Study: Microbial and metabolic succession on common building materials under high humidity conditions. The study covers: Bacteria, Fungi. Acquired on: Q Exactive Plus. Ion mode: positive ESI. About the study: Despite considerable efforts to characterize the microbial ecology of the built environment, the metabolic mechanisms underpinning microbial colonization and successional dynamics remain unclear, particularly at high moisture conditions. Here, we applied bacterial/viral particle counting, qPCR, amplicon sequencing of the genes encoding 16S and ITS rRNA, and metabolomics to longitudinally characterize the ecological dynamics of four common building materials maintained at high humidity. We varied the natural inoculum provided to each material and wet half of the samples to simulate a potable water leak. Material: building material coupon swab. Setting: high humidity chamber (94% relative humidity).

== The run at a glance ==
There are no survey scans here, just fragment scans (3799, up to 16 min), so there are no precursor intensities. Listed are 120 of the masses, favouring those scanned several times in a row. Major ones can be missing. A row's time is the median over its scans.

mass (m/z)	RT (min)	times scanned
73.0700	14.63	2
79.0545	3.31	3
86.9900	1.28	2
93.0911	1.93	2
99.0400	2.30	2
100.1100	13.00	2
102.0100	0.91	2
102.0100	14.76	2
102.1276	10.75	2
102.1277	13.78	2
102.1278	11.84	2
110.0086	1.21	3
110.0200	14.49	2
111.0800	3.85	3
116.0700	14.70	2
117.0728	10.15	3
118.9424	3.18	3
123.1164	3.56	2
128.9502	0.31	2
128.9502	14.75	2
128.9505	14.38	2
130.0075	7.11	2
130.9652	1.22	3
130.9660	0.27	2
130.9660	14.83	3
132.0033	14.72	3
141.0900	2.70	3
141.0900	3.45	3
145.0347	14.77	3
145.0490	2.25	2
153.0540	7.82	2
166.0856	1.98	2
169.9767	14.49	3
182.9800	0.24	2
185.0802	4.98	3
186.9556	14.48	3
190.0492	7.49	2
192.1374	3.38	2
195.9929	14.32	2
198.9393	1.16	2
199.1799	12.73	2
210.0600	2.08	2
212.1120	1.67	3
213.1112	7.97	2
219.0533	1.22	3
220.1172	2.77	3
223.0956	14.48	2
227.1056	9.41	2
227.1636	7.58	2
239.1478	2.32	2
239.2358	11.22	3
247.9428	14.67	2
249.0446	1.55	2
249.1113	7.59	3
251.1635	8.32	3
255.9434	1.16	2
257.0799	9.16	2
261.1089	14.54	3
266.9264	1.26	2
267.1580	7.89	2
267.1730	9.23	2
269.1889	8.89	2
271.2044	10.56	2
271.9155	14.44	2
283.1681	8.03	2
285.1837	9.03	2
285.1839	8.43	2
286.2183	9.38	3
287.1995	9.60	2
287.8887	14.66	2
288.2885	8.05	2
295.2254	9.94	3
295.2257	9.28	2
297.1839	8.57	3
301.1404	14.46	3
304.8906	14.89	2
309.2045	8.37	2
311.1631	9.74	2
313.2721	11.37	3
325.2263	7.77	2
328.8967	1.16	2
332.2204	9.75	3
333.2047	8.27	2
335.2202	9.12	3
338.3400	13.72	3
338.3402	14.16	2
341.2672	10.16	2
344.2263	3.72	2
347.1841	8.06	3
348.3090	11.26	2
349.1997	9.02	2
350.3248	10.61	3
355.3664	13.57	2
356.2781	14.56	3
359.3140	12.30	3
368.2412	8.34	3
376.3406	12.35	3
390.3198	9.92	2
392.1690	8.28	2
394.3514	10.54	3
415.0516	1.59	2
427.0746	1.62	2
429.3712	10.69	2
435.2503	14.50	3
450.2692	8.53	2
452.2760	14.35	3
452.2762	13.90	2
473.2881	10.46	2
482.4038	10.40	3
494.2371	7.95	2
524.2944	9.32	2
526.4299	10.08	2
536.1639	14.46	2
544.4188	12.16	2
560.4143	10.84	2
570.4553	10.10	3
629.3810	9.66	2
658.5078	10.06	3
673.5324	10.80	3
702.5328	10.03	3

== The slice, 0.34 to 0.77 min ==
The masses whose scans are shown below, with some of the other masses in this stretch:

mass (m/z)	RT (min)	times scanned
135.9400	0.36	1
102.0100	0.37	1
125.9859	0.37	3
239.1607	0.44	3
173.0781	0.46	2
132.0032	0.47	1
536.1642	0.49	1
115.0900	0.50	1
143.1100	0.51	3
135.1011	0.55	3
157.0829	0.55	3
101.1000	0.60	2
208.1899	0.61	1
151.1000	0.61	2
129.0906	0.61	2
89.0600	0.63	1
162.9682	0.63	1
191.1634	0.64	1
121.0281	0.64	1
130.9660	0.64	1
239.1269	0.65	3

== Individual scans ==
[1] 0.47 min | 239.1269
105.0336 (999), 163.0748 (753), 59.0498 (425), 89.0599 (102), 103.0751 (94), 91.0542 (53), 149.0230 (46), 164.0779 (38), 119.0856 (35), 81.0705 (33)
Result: Likely formula C13H18O4 ([M+H]+, ion C13H19O4+). Confidence 0.99.
Ranked candidates for C13H18O4 [M+H]+: 2-[2-(2-methoxyethoxy)ethoxy]-1-phenylethanone, COCCOCCOCC(=O)c1ccccc1: 0.14; 1-(2-hydroxypropoxy)propan-2-yl benzoate, CC(O)COCC(C)OC(=O)c1ccccc1: 0.09; none of these: 0.77
Peak formulas, by exact mass: 59.0498 C3H7O+; 89.0599 C4H9O2+; 91.0542 C7H7+; 103.0751 C5H11O2+; 105.0336 C7H5O+; 163.0748 C10H11O2+ loss of C3H8O2

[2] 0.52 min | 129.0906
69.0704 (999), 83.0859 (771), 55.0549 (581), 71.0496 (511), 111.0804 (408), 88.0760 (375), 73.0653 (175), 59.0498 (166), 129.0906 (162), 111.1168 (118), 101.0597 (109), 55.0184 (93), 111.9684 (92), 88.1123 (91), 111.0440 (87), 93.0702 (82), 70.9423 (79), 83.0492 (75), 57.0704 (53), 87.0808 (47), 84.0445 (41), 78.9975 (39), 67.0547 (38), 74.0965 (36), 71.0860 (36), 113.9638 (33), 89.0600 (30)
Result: Likely formula C7H12O2 ([M+H]+, ion C7H13O2+). Confidence 0.92.
Peak formulas, by exact mass: 55.0184 C3H3O+ loss of C4H10O; 55.0549 C4H7+ loss of C3H6O2; 57.0704 C4H9+ loss of C3H4O2; 59.0498 C3H7O+ loss of C4H6O; 69.0704 C5H9+ loss of C2H4O2; 71.0496 C4H7O+ loss of C3H6O; 73.0653 C4H9O+ loss of C3H4O; 83.0492 C5H7O+ loss of C2H6O; 83.0859 C6H11+ loss of CH2O2; 87.0808 C5H11O+ loss of C2H2O; 93.0702 C7H9+ loss of 2 H2O; 101.0597 C5H9O2+ loss of C2H4; 111.0804 C7H11O+ loss of H2O; 129.0906 precursor

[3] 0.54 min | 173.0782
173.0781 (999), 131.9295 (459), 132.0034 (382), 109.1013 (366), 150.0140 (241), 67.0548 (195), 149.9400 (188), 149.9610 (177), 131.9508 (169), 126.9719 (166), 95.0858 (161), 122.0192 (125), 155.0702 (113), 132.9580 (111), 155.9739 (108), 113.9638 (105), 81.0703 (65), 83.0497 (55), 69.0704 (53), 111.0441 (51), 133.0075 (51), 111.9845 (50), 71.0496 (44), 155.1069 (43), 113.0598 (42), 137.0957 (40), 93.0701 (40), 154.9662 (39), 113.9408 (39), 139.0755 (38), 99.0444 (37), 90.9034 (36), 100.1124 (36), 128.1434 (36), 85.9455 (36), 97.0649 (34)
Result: Ion formula C6H14NaO4+; adduct and structure open. Another ion of the same compound would help confirm this. Much of the strong signal is not assigned to this ion.

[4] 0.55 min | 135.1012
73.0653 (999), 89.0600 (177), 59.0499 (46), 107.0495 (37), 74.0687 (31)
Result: Likely 2-(2-Ethoxyethoxy)ethanol, CCOCCOCCO (C6H14O3, [M+H]+). Confidence 0.80. Likely class: Organooxygen compounds.
Ranked candidates for C6H14O3 [M+H]+: 2-(2-Ethoxyethoxy)ethanol, CCOCCOCCO: 0.80; none of these: 0.20
Peak formulas, by exact mass: 59.0499 C3H7O+ loss of C3H8O2; 73.0653 C4H9O+ loss of C2H6O2; 89.0600 C4H9O2+ loss of C2H6O

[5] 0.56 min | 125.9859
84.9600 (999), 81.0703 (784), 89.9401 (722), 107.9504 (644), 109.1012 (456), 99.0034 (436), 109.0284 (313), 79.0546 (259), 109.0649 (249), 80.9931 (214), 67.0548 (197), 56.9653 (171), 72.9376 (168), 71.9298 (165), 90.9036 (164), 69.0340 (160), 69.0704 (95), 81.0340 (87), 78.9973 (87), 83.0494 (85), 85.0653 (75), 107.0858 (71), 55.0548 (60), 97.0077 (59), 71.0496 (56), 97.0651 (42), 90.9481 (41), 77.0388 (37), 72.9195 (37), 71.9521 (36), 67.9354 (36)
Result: Likely inorganic or metal-containing ion. A better scan would help confirm this. Confidence 0.78.

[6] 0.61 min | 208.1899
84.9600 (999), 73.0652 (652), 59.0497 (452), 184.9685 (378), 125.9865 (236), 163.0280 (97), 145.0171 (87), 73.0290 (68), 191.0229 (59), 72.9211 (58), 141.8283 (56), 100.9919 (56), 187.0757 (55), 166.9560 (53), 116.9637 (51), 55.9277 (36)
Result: Best ion formula, uncertain: C10H26NO3+. A better scan would help confirm this. Much of the strong signal is not assigned to this ion.

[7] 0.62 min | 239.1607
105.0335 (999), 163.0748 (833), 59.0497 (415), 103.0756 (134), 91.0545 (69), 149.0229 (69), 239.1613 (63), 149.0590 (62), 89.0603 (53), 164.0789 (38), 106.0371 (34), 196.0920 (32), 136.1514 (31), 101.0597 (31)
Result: Best ion formula, uncertain: C12H24NaO3+. Another ion of the same compound would help confirm this.

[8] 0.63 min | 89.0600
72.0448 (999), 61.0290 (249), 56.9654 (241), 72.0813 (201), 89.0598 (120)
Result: Ion formula C4H9O2+; adduct and structure open. A better scan would help confirm this. Much of the strong signal is not assigned to this ion.

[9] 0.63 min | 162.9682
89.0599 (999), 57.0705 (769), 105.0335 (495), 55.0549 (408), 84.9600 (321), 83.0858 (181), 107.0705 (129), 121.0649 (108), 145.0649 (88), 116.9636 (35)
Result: No annotation.

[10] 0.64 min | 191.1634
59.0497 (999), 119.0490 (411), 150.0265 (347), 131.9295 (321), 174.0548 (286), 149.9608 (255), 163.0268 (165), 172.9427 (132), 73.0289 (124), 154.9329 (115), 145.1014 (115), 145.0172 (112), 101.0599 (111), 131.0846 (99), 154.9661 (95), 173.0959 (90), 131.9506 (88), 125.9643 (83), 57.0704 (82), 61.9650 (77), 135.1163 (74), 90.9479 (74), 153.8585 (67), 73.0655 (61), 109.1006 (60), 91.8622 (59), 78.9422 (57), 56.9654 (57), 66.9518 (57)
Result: Likely formula C10H22O3 ([M+H]+, ion C10H23O3+). Much of the strong signal is not assigned to this ion.

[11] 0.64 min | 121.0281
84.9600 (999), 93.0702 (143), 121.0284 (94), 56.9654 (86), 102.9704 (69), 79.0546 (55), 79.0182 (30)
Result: Reads as calcium adduct ion (CaCH9N2O2+). Confidence 0.79.

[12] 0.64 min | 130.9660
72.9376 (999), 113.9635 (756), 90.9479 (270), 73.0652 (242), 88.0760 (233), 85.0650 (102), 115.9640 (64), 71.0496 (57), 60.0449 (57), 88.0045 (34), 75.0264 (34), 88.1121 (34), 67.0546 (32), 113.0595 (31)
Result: Reads as iron adduct ion (FeC2H5NO2+). Confidence 0.97.

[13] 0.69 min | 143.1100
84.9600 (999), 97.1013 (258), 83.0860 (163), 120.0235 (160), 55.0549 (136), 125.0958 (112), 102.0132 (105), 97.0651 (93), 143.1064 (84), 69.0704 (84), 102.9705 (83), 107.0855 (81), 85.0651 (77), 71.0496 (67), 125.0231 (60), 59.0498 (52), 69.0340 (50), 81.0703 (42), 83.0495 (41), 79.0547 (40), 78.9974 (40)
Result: Not annotated.

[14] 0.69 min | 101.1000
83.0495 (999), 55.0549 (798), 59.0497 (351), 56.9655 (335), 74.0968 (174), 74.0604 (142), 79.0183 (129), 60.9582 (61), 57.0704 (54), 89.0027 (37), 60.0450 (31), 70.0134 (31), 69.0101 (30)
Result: Unknown.

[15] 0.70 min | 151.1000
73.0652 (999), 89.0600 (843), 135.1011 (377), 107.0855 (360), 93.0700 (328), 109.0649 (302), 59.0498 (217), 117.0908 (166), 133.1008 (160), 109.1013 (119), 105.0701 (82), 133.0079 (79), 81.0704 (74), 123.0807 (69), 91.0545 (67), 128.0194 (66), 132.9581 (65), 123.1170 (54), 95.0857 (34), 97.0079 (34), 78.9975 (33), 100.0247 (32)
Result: Fragments with one fitting formula: 123.0807 C8H11O+, 109.1013 C8H13+, 109.0649 C7H9O+, 107.0855 C8H11+, 105.0701 C8H9+, 93.0700 C7H9+, 91.0545 C7H7+, 81.0704 C6H9+.

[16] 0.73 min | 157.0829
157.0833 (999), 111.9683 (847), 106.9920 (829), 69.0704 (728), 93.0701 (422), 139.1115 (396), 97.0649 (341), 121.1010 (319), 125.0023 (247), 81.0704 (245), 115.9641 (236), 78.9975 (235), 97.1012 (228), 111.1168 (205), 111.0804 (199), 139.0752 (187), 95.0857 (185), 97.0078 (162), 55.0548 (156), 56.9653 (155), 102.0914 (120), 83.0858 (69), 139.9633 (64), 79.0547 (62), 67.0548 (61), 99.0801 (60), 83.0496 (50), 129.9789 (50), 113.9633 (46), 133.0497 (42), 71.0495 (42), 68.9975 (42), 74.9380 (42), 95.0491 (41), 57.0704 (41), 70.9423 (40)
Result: Best ion formula, uncertain: C6H14NaO3+. Another ion of the same compound would help confirm this. Much of the strong signal is not assigned to this ion.

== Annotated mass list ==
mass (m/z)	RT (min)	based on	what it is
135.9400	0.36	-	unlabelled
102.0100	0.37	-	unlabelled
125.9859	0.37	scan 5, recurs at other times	probably an inorganic or metal-containing ion (perhaps background, or a peak's tail)
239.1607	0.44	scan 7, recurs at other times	tentatively C12H24NaO3+ (perhaps background, or a peak's tail)
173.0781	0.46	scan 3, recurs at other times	probably C6H14NaO4+ (the spectrum may be mixed) (perhaps background, or a peak's tail)
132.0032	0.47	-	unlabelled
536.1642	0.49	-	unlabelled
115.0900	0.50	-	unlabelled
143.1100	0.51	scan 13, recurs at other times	unlabelled (perhaps background, or a peak's tail)
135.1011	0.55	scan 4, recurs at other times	likely 2-(2-Ethoxyethoxy)ethanol, C6H14O3 [M+H]+, usually a lab contaminant (perhaps background, or a peak's tail)
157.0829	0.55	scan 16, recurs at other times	tentatively C6H14NaO3+ (the spectrum may be mixed) (perhaps background, or a peak's tail)
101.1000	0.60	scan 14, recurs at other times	unlabelled (perhaps background, or a peak's tail)
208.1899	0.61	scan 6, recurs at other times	tentatively C10H26NO3+ (the spectrum may be mixed) (perhaps background, or a peak's tail)
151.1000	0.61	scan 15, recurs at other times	unlabelled (perhaps background, or a peak's tail)
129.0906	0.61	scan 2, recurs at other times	probably C7H12O2 [M+H]+ (perhaps background, or a peak's tail)
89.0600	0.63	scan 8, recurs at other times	probably C4H9O2+ (the spectrum may be mixed) (perhaps background, or a peak's tail)
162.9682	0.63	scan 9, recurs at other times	unlabelled (perhaps background, or a peak's tail)
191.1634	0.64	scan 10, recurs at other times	probably C10H22O3 [M+H]+ (the spectrum may be mixed) (perhaps background, or a peak's tail)
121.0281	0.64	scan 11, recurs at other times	probably a calcium adduct ion (perhaps background, or a peak's tail)
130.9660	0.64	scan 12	probably an iron adduct ion
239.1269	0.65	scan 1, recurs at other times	probably C13H18O4 [M+H]+ (perhaps background, or a peak's tail)